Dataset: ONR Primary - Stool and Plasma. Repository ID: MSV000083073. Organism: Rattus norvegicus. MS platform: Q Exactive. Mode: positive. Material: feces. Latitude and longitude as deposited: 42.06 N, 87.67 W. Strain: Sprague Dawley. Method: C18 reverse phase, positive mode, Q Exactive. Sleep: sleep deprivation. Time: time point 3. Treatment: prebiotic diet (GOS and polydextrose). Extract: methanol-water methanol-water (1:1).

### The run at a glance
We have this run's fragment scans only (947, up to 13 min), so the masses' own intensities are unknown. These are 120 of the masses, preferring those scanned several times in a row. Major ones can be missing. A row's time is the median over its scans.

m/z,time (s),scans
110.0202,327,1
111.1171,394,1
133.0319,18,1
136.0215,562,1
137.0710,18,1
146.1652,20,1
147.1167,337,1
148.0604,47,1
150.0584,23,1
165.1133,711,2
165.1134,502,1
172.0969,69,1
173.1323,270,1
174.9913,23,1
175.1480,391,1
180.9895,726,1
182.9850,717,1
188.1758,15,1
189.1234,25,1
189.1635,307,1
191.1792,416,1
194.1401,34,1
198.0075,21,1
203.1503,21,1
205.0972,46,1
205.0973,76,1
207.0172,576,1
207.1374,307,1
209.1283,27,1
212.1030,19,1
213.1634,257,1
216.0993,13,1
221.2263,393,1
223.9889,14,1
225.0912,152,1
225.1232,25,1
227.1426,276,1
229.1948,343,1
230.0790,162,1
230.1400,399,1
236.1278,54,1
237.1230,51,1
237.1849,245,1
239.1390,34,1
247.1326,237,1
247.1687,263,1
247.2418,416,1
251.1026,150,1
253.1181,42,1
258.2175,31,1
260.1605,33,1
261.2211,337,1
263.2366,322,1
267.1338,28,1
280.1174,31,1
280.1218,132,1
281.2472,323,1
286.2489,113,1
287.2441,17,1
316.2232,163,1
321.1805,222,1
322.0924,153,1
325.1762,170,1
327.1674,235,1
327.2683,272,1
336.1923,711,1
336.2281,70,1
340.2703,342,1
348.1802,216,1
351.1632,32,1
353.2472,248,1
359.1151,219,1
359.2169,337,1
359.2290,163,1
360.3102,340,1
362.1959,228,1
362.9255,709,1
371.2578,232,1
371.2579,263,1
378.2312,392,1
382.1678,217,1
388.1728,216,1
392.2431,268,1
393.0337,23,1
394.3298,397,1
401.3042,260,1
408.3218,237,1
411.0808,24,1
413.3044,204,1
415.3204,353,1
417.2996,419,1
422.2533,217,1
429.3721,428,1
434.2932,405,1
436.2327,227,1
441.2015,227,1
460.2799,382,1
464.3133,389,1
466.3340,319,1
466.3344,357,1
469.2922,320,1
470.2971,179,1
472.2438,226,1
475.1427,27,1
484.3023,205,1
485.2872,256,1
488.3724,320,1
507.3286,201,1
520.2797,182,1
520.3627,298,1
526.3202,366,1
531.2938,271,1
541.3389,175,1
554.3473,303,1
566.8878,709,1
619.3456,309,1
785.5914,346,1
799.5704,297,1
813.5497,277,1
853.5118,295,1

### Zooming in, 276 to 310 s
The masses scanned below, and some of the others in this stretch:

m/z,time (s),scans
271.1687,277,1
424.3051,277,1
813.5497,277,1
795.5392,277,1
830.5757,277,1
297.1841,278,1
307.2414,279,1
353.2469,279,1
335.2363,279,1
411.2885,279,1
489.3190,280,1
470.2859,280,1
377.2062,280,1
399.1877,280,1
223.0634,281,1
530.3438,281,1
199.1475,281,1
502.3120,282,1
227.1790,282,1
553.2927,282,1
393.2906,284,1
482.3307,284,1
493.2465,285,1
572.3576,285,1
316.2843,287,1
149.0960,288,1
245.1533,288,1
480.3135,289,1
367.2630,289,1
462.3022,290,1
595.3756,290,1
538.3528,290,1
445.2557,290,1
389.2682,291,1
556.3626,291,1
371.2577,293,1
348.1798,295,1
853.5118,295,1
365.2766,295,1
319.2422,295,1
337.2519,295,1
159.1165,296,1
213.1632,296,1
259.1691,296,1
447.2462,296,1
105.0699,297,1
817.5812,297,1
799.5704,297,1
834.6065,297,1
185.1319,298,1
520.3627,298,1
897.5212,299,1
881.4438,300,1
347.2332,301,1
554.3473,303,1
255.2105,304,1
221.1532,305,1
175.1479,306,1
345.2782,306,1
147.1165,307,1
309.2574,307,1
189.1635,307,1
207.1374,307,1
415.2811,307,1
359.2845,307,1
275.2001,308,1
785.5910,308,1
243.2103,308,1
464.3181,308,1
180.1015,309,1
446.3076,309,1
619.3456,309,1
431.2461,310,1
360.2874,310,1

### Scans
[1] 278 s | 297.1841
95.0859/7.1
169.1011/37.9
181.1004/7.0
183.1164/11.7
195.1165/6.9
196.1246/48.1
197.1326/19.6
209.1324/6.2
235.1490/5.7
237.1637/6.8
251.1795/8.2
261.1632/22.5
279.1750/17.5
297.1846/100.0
The ion is C20H25O2+.
Peaks:
- 297.1846: precursor
- 279.1750: C20H23O+ (loss of H2O)
- 261.1632: C20H21+ (loss of 2 H2O)
- 251.1795: C19H23+ (loss of CH2O2)
- 237.1637: C18H21+ (loss of C2H4O2)
- 235.1490: C18H19+ (loss of C2H6O2)
- 209.1324: C16H17+ (loss of C4H8O2)
- 197.1326: C15H17+
- 196.1246: C15H16+•
- 195.1165: C15H15+
- 183.1164: C14H15+
- 181.1004: C14H13+
- 169.1011: C13H13+
- 95.0859: C7H11+

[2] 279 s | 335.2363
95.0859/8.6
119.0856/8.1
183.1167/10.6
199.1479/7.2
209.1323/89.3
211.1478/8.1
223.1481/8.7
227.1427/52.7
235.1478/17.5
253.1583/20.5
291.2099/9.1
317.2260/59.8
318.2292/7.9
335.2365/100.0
Tentative composition C24H31O+.
Peaks:
- 335.2365: precursor
- 317.2260: C24H29+ (loss of H2O)
- 291.2099: C22H27+ (loss of C2H4O)
- 253.1583: C18H21O+ (loss of C6H10)
- 235.1478: C18H19+
- 227.1427: C16H19O+
- 223.1481: C17H19+
- 211.1478: C16H19+
- 209.1323: C16H17+
- 199.1479: C15H19+
- 183.1167: C14H15+
- 119.0856: C9H11+
- 95.0859: C7H11+

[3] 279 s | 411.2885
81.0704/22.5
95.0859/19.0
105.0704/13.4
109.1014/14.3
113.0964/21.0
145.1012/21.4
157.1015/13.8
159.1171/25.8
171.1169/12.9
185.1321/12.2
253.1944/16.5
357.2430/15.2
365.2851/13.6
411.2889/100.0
The ion is C27H39O3+. Likely class: Steroids and steroid derivatives.
Peaks:
- 411.2889: precursor
- 365.2851: C26H37O+ (loss of CH2O2)
- 357.2430: C23H33O3+ (loss of C4H6)
- 253.1944: C19H25+
- 185.1321: C14H17+
- 171.1169: C13H15+
- 159.1171: C12H15+
- 157.1015: C12H13+
- 145.1012: C11H13+
- 113.0964: C7H13O+
- 109.1014: C8H13+
- 105.0704: C8H9+
- 95.0859: C7H11+
- 81.0704: C6H9+

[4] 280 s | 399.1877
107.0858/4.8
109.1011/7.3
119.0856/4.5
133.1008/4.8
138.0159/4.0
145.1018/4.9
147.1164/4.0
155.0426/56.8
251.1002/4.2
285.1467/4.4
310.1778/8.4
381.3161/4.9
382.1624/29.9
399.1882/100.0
Mass differences fit NH3 to 382.1624. Ranked ion formulas (unconfirmed): C17H27N4O7+ 0.60; C20H28N2NaO5+ 0.31. Assuming C17H27N4O7+: assigned ions: 382.1624 C17H24N3O7+, 310.1778 C15H24N3O4+, 147.1164 C11H15+, 145.1018 C11H13+, 133.1008 C10H13+, 119.0856 C9H11+, 109.1011 C8H13+, 107.0858 C8H11+. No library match.

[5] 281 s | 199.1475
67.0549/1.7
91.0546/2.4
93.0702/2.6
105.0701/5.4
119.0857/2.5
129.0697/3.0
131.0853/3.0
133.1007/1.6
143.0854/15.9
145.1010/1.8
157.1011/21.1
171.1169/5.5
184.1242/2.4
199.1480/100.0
The ion is C15H19+.
Peaks:
- 199.1480: precursor
- 184.1242: C14H16+•
- 171.1169: C13H15+ (loss of C2H4)
- 157.1011: C12H13+ (loss of C3H6)
- 145.1010: C11H13+ (loss of C4H6)
- 143.0854: C11H11+ (loss of C4H8)
- 133.1007: C10H13+ (loss of C5H6)
- 131.0853: C10H11+ (loss of C5H8)
- 129.0697: C10H9+ (loss of C5H10)
- 119.0857: C9H11+ (loss of C6H8)
- 105.0701: C8H9+ (loss of C7H10)
- 93.0702: C7H9+
- 91.0546: C7H7+
- 67.0549: C5H7+

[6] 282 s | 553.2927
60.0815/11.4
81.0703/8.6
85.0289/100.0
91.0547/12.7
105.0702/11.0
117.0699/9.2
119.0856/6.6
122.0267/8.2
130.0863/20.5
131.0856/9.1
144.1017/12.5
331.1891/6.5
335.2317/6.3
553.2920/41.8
Fragments with one fitting formula: 131.0856 C10H11+, 130.0863 C6H12NO2+, 119.0856 C9H11+, 117.0699 C9H9+, 105.0702 C8H9+, 91.0547 C7H7+, 85.0289 C4H5O2+, 81.0703 C6H9+, 60.0815 C3H10N+. No formula scored well. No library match.

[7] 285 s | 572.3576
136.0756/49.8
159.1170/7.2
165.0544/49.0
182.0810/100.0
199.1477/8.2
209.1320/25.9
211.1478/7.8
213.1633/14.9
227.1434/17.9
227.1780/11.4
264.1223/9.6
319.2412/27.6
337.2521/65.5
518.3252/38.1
C33H49NO7, seen as [M+H]+. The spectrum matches Tyr-CA, CC(CCC(=O)NC(Cc1ccc(O)cc1)C(=O)O)C1CCC2C3C(O)CC4CC(O)CCC4(C)C3CC(O)C12C (MSI level 2).
Peaks:
- 518.3252: C33H44NO4+ (loss of 3 H2O)
- 337.2521: C24H33O+
- 319.2412: C24H31+
- 264.1223: C14H18NO4+
- 227.1434: C16H19O+
- 213.1633: C16H21+
- 211.1478: C16H19+
- 209.1320: C16H17+
- 199.1477: C15H19+
- 182.0810: C9H12NO3+
- 165.0544: C9H9O3+
- 159.1170: C12H15+
- 136.0756: C8H10NO+ tyrosine immonium

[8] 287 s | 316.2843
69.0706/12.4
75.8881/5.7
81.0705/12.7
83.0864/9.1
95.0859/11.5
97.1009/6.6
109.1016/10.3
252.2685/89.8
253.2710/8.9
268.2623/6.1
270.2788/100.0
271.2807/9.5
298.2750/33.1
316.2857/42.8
Likely formula C18H37NO3 ([M+H]+, ion C18H38NO3+).
Peaks:
- 316.2857: precursor
- 298.2750: C18H36NO2+ (loss of H2O)
- 270.2788: C17H36NO+ (loss of CH2O2)
- 252.2685: C17H34N+ (loss of CH2O2 + H2O)
- 109.1016: C8H13+
- 97.1009: C7H13+
- 95.0859: C7H11+
- 83.0864: C6H11+
- 81.0705: C6H9+
- 69.0706: C5H9+

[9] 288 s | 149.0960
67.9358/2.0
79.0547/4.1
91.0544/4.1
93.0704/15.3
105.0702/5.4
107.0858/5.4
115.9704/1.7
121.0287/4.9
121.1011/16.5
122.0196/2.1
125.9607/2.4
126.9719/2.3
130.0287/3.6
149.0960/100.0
The ion is C10H13O+. Possibly formed in the source.
Peaks:
- 149.0960: precursor
- 121.1011: C9H13+ (loss of CO)
- 107.0858: C8H11+ (loss of C2H2O)
- 105.0702: C8H9+ (loss of C2H4O)
- 93.0704: C7H9+ (loss of C3H4O)
- 91.0544: C7H7+ (loss of C3H6O)
- 79.0547: C6H7+ (loss of C4H6O)

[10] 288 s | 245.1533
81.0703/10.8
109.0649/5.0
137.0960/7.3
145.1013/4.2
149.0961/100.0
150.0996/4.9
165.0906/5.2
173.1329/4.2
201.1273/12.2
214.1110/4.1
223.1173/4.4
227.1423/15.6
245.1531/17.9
The ion is C16H21O2+. Likely class: Benzopyrans.
Peaks:
- 245.1531: precursor
- 227.1423: C16H19O+ (loss of H2O)
- 201.1273: C14H17O+ (loss of C2H4O)
- 173.1329: C13H17+ (loss of C3H4O2)
- 165.0906: C10H13O2+ (loss of C6H8)
- 149.0961: C10H13O+ (loss of C6H8O)
- 145.1013: C11H13+
- 137.0960: C9H13O+
- 109.0649: C7H9O+
- 81.0703: C6H9+

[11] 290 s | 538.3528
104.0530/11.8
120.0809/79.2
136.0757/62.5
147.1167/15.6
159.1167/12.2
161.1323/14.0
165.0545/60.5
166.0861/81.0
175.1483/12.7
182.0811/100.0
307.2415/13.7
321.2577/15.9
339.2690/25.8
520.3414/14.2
The ion is C33H48NO5+. Likely class: Steroids and steroid derivatives.
Peaks:
- 520.3414: C33H46NO4+ (loss of H2O)
- 339.2690: C24H35O+
- 321.2577: C24H33+
- 307.2415: C23H31+
- 182.0811: C9H12NO3+
- 175.1483: C13H19+
- 166.0861: C9H12NO2+
- 165.0545: C9H9O3+
- 161.1323: C12H17+
- 159.1167: C12H15+
- 147.1167: C11H15+
- 136.0757: C8H10NO+
- 120.0809: C8H10N+

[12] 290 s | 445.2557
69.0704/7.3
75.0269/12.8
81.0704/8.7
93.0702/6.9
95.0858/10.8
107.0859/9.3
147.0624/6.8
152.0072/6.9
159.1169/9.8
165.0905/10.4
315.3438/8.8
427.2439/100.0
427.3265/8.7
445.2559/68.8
The ion is C24H38NaO6+.
Peaks:
- 445.2559: precursor
- 427.2439: C24H36NaO5+ (loss of H2O)
- 165.0905: C10H13O2+
- 159.1169: C12H15+
- 107.0859: C8H11+
- 95.0858: C7H11+
- 93.0702: C7H9+
- 81.0704: C6H9+
- 69.0704: C5H9+

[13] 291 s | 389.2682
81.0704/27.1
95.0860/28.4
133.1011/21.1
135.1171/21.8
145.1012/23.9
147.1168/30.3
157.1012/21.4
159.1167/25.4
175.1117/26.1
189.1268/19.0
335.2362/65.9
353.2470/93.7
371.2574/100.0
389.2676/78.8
The ion is C24H37O4+. Likely class: Steroids and steroid derivatives.
Peaks:
- 389.2676: precursor
- 371.2574: C24H35O3+ (loss of H2O)
- 353.2470: C24H33O2+ (loss of 2 H2O)
- 335.2362: C24H31O+ (loss of 3 H2O)
- 189.1268: C13H17O+
- 175.1117: C12H15O+
- 159.1167: C12H15+
- 157.1012: C12H13+
- 147.1168: C11H15+
- 145.1012: C11H13+
- 135.1171: C10H15+
- 133.1011: C10H13+
- 95.0860: C7H11+
- 81.0704: C6H9+

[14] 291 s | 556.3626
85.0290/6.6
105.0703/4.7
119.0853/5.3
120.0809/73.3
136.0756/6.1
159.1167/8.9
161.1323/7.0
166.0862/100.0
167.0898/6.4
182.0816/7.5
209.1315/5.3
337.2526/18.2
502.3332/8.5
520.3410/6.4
[M+H]+ of C33H49NO6: Phe-CA, CC(CCC(=O)NC(Cc1ccccc1)C(=O)O)C1CCC2C3C(O)CC4CC(O)CCC4(C)C3CC(O)C12C, or an isomer much like it. Likely class: Steroids and steroid derivatives.
Peaks:
- 520.3410: C33H46NO4+ (loss of 2 H2O)
- 502.3332: C33H44NO3+ (loss of 3 H2O)
- 337.2526: C24H33O+
- 182.0816: C9H12NO3+
- 166.0862: C9H12NO2+
- 161.1323: C12H17+
- 159.1167: C12H15+
- 136.0756: C8H10NO+
- 120.0809: C8H10N+
- 119.0853: C9H11+
- 105.0703: C8H9+
- 85.0290: C4H5O2+

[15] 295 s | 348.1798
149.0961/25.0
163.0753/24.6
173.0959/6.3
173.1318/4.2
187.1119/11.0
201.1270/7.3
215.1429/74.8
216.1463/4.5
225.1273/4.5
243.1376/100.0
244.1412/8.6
Tentative composition C19H26NO5+.
Peaks:
- 243.1376: C16H19O2+
- 225.1273: C16H17O+
- 215.1429: C15H19O+
- 201.1270: C14H17O+
- 187.1119: C13H15O+
- 173.1318: C13H17+
- 173.0959: C12H13O+
- 163.0753: C10H11O2+
- 149.0961: C10H13O+

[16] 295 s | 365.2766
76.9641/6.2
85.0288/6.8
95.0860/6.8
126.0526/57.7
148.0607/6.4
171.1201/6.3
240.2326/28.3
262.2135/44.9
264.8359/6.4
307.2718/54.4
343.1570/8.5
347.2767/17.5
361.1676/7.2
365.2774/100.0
[M+Na]+ of C19H38N2O3: Lauramidopropyl betaine, CCCCCCCCCCCC(=O)NCCC[N+](C)(C)CC(=O)[O-], or an isomer much like it.
Peaks:
- 365.2774: precursor
- 307.2718: C17H36N2NaO+ (loss of C2H2O2)
- 262.2135: C15H29NNaO+
- 240.2326: C15H30NO+
- 126.0526: C4H9NNaO2+
- 95.0860: C7H11+
- 85.0288: C4H5O2+

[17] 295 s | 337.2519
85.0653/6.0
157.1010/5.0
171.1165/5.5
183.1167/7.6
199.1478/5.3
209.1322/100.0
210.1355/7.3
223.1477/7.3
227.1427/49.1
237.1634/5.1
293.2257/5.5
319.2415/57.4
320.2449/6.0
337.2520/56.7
Tentative composition C24H33O+.
Peaks:
- 337.2520: precursor
- 319.2415: C24H31+ (loss of H2O)
- 293.2257: C22H29+ (loss of C2H4O)
- 237.1634: C18H21+
- 227.1427: C16H19O+
- 223.1477: C17H19+
- 209.1322: C16H17+
- 199.1478: C15H19+
- 183.1167: C14H15+
- 171.1165: C13H15+
- 157.1010: C12H13+
- 85.0653: C5H9O+

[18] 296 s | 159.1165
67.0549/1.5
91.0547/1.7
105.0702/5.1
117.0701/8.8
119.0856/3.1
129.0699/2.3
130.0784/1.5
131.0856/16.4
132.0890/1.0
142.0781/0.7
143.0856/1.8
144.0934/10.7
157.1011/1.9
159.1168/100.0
The ion is C12H15+.
Peaks:
- 159.1168: precursor
- 144.0934: C11H12+•
- 143.0856: C11H11+ (loss of CH4)
- 131.0856: C10H11+ (loss of C2H4)
- 129.0699: C10H9+ (loss of C2H6)
- 119.0856: C9H11+ (loss of C3H4)
- 117.0701: C9H9+ (loss of C3H6)
- 105.0702: C8H9+ (loss of C4H6)
- 91.0547: C7H7+ (loss of C5H8)
- 67.0549: C5H7+ (loss of C7H8)

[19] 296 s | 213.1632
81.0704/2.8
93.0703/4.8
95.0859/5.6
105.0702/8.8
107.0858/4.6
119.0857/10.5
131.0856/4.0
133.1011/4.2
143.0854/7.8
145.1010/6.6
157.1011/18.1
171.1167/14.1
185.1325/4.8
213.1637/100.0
The ion is C16H21+.
Peaks:
- 213.1637: precursor
- 185.1325: C14H17+ (loss of C2H4)
- 171.1167: C13H15+ (loss of C3H6)
- 157.1011: C12H13+ (loss of C4H8)
- 145.1010: C11H13+ (loss of C5H8)
- 143.0854: C11H11+ (loss of C5H10)
- 133.1011: C10H13+ (loss of C6H8)
- 131.0856: C10H11+ (loss of C6H10)
- 119.0857: C9H11+ (loss of C7H10)
- 107.0858: C8H11+
- 105.0702: C8H9+
- 95.0859: C7H11+
- 93.0703: C7H9+
- 81.0704: C6H9+

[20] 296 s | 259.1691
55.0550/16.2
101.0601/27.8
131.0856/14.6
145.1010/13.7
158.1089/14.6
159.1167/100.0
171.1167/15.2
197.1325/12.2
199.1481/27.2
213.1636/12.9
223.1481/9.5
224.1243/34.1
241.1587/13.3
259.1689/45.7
The ion is C17H23O2+.
Peaks:
- 259.1689: precursor
- 241.1587: C17H21O+ (loss of H2O)
- 223.1481: C17H19+ (loss of 2 H2O)
- 213.1636: C16H21+ (loss of CH2O2)
- 199.1481: C15H19+ (loss of C2H4O2)
- 197.1325: C15H17+ (loss of C2H6O2)
- 171.1167: C13H15+ (loss of C4H8O2)
- 159.1167: C12H15+
- 158.1089: C12H14+•
- 145.1010: C11H13+
- 131.0856: C10H11+
- 101.0601: C5H9O2+
- 55.0550: C4H7+

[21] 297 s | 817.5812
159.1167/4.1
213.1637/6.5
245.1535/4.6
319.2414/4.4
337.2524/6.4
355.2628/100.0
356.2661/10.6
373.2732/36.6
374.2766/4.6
The ion is C48H81O10+.
Peaks:
- 373.2732: C24H37O3+
- 355.2628: C24H35O2+
- 337.2524: C24H33O+
- 319.2414: C24H31+
- 245.1535: C16H21O2+
- 213.1637: C16H21+
- 159.1167: C12H15+

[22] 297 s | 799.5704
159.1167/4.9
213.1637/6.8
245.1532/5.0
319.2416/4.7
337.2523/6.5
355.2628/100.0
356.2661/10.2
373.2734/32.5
The ion is C48H79O9+. Another ion of the same compound would help confirm this.
Peaks:
- 373.2734: C24H37O3+
- 355.2628: C24H35O2+
- 337.2523: C24H33O+
- 319.2416: C24H31+
- 245.1532: C16H21O2+
- 213.1637: C16H21+
- 159.1167: C12H15+

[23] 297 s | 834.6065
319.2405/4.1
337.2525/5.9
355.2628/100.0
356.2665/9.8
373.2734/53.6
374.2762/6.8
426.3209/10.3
The ion is C48H84NO10+.
Peaks:
- 426.3209: C24H44NO5+
- 373.2734: C24H37O3+
- 355.2628: C24H35O2+
- 337.2525: C24H33O+

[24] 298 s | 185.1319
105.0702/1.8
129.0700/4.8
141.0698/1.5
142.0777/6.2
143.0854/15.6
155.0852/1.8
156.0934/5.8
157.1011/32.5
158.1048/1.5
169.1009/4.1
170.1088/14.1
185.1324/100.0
The ion is C14H17+.
Peaks:
- 185.1324: precursor
- 170.1088: C13H14+•
- 169.1009: C13H13+ (loss of CH4)
- 157.1011: C12H13+ (loss of C2H4)
- 156.0934: C12H12+•
- 155.0852: C12H11+ (loss of C2H6)
- 143.0854: C11H11+ (loss of C3H6)
- 142.0777: C11H10+•
- 141.0698: C11H9+ (loss of C3H8)
- 129.0700: C10H9+ (loss of C4H8)
- 105.0702: C8H9+ (loss of C6H8)

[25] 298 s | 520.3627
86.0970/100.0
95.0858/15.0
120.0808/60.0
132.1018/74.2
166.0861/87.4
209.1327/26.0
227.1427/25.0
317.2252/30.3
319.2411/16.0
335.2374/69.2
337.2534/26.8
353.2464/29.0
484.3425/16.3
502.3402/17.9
The ion is C30H50NO6+. Likely class: Steroids and steroid derivatives.
Peaks:
- 484.3425: C30H46NO4+ (loss of 2 H2O)
- 227.1427: C16H19O+
- 209.1327: C16H17+
- 166.0861: C9H12NO2+
- 132.1018: C6H14NO2+
- 120.0808: C8H10N+
- 95.0858: C7H11+
- 86.0970: C5H12N+

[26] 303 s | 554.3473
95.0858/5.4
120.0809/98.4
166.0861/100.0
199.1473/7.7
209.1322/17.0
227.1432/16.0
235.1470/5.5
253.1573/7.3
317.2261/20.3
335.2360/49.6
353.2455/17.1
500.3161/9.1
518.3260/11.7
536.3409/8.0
The ion is C33H48NO6+. Likely class: Steroids and steroid derivatives.
Peaks:
- 518.3260: C33H44NO4+ (loss of 2 H2O)
- 500.3161: C33H42NO3+ (loss of 3 H2O)
- 335.2360: C24H31O+
- 317.2261: C24H29+
- 227.1432: C16H19O+
- 209.1322: C16H17+
- 166.0861: C9H12NO2+
- 120.0809: C8H10N+
- 95.0858: C7H11+

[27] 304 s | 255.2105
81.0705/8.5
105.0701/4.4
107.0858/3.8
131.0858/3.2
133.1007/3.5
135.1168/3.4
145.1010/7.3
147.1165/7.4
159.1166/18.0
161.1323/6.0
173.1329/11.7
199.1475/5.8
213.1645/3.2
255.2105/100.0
The ion is C19H27+. Likely class: Steroids and steroid derivatives.
Peaks:
- 255.2105: precursor
- 213.1645: C16H21+ (loss of C3H6)
- 199.1475: C15H19+ (loss of C4H8)
- 173.1329: C13H17+ (loss of C6H10)
- 161.1323: C12H17+ (loss of C7H10)
- 159.1166: C12H15+ (loss of C7H12)
- 147.1165: C11H15+
- 145.1010: C11H13+
- 135.1168: C10H15+
- 133.1007: C10H13+
- 131.0858: C10H11+
- 107.0858: C8H11+
- 105.0701: C8H9+
- 81.0705: C6H9+

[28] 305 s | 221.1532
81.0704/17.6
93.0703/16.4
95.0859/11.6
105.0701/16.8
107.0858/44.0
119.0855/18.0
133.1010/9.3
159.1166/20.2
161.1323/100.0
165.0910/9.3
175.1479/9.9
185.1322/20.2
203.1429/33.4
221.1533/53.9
The ion is C14H21O2+. Possibly formed in the source.
Peaks:
- 221.1533: precursor
- 203.1429: C14H19O+ (loss of H2O)
- 185.1322: C14H17+ (loss of 2 H2O)
- 175.1479: C13H19+ (loss of CH2O2)
- 165.0910: C10H13O2+ (loss of C4H8)
- 161.1323: C12H17+ (loss of C2H4O2)
- 159.1166: C12H15+ (loss of C2H6O2)
- 133.1010: C10H13+ (loss of C4H8O2)
- 119.0855: C9H11+
- 107.0858: C8H11+
- 105.0701: C8H9+
- 95.0859: C7H11+
- 93.0703: C7H9+
- 81.0704: C6H9+

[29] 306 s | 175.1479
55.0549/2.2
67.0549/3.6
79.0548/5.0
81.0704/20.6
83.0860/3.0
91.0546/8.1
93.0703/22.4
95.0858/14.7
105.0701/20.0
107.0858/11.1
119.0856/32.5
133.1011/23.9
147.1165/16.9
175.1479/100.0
The ion is C13H19+.
Peaks:
- 175.1479: precursor
- 147.1165: C11H15+ (loss of C2H4)
- 133.1011: C10H13+ (loss of C3H6)
- 119.0856: C9H11+ (loss of C4H8)
- 107.0858: C8H11+ (loss of C5H8)
- 105.0701: C8H9+ (loss of C5H10)
- 95.0858: C7H11+ (loss of C6H8)
- 93.0703: C7H9+ (loss of C6H10)
- 91.0546: C7H7+ (loss of C6H12)
- 83.0860: C6H11+ (loss of C7H8)
- 81.0704: C6H9+ (loss of C7H10)
- 79.0548: C6H7+ (loss of C7H12)
- 67.0549: C5H7+
- 55.0549: C4H7+

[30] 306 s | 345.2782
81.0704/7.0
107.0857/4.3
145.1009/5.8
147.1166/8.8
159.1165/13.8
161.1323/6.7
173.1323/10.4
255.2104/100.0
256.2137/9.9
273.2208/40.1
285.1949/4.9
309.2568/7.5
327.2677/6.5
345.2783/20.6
The ion is C23H37O2+. Likely class: Steroids and steroid derivatives.
Peaks:
- 345.2783: precursor
- 327.2677: C23H35O+ (loss of H2O)
- 309.2568: C23H33+ (loss of 2 H2O)
- 273.2208: C19H29O+ (loss of C4H8O)
- 255.2104: C19H27+ (loss of C4H10O2)
- 173.1323: C13H17+
- 161.1323: C12H17+
- 159.1165: C12H15+
- 147.1166: C11H15+
- 145.1009: C11H13+
- 107.0857: C8H11+
- 81.0704: C6H9+

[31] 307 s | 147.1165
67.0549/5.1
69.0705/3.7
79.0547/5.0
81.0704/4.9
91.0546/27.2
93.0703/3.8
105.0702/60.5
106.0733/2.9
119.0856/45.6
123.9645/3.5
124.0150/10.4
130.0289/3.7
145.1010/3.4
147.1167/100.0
The ion is C11H15+.
Peaks:
- 147.1167: precursor
- 119.0856: C9H11+ (loss of C2H4)
- 105.0702: C8H9+ (loss of C3H6)
- 93.0703: C7H9+ (loss of C4H6)
- 91.0546: C7H7+ (loss of C4H8)
- 81.0704: C6H9+ (loss of C5H6)
- 79.0547: C6H7+ (loss of C5H8)
- 69.0705: C5H9+ (loss of C6H6)
- 67.0549: C5H7+ (loss of C6H8)

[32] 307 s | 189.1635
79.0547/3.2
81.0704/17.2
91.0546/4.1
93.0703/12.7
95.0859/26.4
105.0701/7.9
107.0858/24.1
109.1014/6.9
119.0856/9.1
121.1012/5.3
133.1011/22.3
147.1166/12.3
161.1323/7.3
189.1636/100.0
The ion is C14H21+.
Peaks:
- 189.1636: precursor
- 161.1323: C12H17+ (loss of C2H4)
- 147.1166: C11H15+ (loss of C3H6)
- 133.1011: C10H13+ (loss of C4H8)
- 121.1012: C9H13+ (loss of C5H8)
- 119.0856: C9H11+ (loss of C5H10)
- 109.1014: C8H13+ (loss of C6H8)
- 107.0858: C8H11+ (loss of C6H10)
- 105.0701: C8H9+ (loss of C6H12)
- 95.0859: C7H11+ (loss of C7H10)
- 93.0703: C7H9+ (loss of C7H12)
- 91.0546: C7H7+ (loss of C7H14)
- 81.0704: C6H9+
- 79.0547: C6H7+

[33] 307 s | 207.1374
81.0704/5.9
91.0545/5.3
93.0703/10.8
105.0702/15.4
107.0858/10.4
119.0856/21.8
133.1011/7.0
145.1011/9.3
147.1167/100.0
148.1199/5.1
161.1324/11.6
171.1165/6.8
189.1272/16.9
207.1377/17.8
The ion is C13H19O2+.
Peaks:
- 207.1377: precursor
- 189.1272: C13H17O+ (loss of H2O)
- 171.1165: C13H15+ (loss of 2 H2O)
- 161.1324: C12H17+ (loss of CH2O2)
- 147.1167: C11H15+ (loss of C2H4O2)
- 145.1011: C11H13+ (loss of C2H6O2)
- 133.1011: C10H13+ (loss of C3H6O2)
- 119.0856: C9H11+ (loss of C4H8O2)
- 107.0858: C8H11+
- 105.0702: C8H9+
- 93.0703: C7H9+
- 91.0545: C7H7+
- 81.0704: C6H9+

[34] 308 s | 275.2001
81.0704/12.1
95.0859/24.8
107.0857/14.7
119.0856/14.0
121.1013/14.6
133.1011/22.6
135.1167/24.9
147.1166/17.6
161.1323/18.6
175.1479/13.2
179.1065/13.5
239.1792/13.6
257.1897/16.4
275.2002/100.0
The ion is C18H27O2+.
Peaks:
- 275.2002: precursor
- 257.1897: C18H25O+ (loss of H2O)
- 239.1792: C18H23+ (loss of 2 H2O)
- 179.1065: C11H15O2+ (loss of C7H12)
- 175.1479: C13H19+
- 161.1323: C12H17+
- 147.1166: C11H15+
- 135.1167: C10H15+
- 133.1011: C10H13+
- 121.1013: C9H13+
- 119.0856: C9H11+
- 107.0857: C8H11+
- 95.0859: C7H11+
- 81.0704: C6H9+

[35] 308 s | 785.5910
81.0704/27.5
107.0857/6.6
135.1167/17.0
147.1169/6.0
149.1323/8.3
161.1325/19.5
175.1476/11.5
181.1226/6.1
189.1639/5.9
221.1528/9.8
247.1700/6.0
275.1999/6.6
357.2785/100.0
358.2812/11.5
The ion is C48H81O8+. Likely class: Steroids and steroid derivatives.
Peaks:
- 357.2785: C24H37O2+
- 275.1999: C18H27O2+
- 247.1700: C16H23O2+
- 189.1639: C14H21+
- 181.1226: C11H17O2+
- 175.1476: C13H19+
- 161.1325: C12H17+
- 149.1323: C11H17+
- 147.1169: C11H15+
- 135.1167: C10H15+
- 107.0857: C8H11+
- 81.0704: C6H9+

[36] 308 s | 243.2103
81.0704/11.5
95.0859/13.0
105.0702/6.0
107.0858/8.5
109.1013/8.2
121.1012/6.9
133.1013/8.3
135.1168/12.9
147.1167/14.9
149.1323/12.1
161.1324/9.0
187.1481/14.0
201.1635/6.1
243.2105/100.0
The ion is C18H27+.
Peaks:
- 243.2105: precursor
- 201.1635: C15H21+ (loss of C3H6)
- 187.1481: C14H19+ (loss of C4H8)
- 161.1324: C12H17+ (loss of C6H10)
- 149.1323: C11H17+ (loss of C7H10)
- 147.1167: C11H15+ (loss of C7H12)
- 135.1168: C10H15+
- 133.1013: C10H13+
- 121.1012: C9H13+
- 109.1013: C8H13+
- 107.0858: C8H11+
- 105.0702: C8H9+
- 95.0859: C7H11+
- 81.0704: C6H9+

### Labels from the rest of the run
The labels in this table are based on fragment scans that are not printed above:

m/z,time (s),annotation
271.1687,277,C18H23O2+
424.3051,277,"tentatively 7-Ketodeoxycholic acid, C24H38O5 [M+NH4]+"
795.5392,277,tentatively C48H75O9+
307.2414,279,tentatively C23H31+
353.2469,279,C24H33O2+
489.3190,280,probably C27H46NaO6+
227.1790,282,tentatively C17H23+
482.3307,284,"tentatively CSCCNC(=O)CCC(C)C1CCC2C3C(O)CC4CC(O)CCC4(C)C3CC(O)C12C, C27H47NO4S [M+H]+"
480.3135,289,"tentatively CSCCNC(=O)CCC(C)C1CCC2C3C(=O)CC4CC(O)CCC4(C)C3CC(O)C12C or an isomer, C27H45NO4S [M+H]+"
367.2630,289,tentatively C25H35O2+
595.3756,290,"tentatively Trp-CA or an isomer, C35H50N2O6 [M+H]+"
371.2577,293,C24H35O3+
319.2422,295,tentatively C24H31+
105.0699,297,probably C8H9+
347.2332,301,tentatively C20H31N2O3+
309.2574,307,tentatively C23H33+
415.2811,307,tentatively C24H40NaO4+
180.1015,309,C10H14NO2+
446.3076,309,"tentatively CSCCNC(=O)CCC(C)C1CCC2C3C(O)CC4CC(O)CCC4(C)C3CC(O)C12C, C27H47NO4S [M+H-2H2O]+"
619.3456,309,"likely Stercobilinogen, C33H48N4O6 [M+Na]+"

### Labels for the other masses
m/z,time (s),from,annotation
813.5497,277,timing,probably [2M+H]+ of the molecule that gives 424.3051 (tentatively 7-Ketodeoxycholic acid)
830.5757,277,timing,probably [2M+NH4]+ of the molecule that gives 424.3051 (tentatively 7-Ketodeoxycholic acid)
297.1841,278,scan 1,C20H25O2+
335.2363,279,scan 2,tentatively C24H31O+
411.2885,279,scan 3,C27H39O3+
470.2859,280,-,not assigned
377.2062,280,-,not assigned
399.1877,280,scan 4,not assigned
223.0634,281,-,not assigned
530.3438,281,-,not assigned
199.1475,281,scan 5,C15H19+
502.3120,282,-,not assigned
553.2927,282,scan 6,not assigned
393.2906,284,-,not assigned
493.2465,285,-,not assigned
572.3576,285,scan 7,"putatively Tyr-CA, C33H49NO7 [M+H]+"
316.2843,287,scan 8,probably C18H37NO3 [M+H]+
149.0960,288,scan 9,C10H13O+
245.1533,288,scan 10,C16H21O2+
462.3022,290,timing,probably [M+H-H2O]+ of the molecule that gives 480.3135 (C27H45NO4S)
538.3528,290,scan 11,C33H48NO5+
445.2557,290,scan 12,C24H38NaO6+
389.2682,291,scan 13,C24H37O4+
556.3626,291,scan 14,"Phe-CA or an isomer, C33H49NO6 [M+H]+"
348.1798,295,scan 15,tentatively C19H26NO5+
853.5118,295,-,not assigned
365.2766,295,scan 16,"Lauramidopropyl betaine or an isomer, C19H38N2O3 [M+Na]+, usually a lab contaminant"
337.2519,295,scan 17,tentatively C24H33O+
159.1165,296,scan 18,C12H15+
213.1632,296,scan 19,C16H21+
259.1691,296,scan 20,C17H23O2+
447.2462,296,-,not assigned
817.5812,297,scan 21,C48H81O10+
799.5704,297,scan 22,probably C48H79O9+
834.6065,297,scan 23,C48H84NO10+
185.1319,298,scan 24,C14H17+
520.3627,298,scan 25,C30H50NO6+
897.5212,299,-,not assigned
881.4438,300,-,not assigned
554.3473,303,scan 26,C33H48NO6+
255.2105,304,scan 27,C19H27+
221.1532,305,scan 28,C14H21O2+
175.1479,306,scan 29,C13H19+
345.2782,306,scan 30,C23H37O2+
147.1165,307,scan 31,C11H15+
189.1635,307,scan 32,C14H21+
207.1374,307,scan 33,C13H19O2+
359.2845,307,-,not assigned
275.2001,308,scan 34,C18H27O2+
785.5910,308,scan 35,C48H81O8+
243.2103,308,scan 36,C18H27+
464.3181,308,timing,probably [M+H-H2O]+ of the molecule that gives 446.3076 (C27H47NO4S)
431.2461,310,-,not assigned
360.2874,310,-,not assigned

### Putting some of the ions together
- At 277 s, 3 masses probably come from one molecule, tentatively 7-Ketodeoxycholic acid (C24H38O5): 424.3051 [M+NH4]+, 813.5497 [2M+H]+ and 830.5757 [2M+NH4]+.
- At 289 s, 2 masses probably come from one molecule, tentatively CSCCNC(=O)CCC(C)C1CCC2C3C(=O)CC4CC(O)CCC4(C)C3CC(O)C12C or an isomer (C27H45NO4S): 480.3135 [M+H]+ and 462.3022 [M+H-H2O]+.
- At 309 s, 2 masses probably come from one molecule, tentatively CSCCNC(=O)CCC(C)C1CCC2C3C(O)CC4CC(O)CCC4(C)C3CC(O)C12C (C27H47NO4S): 446.3076 [M+H-2H2O]+ and 464.3181 [M+H-H2O]+.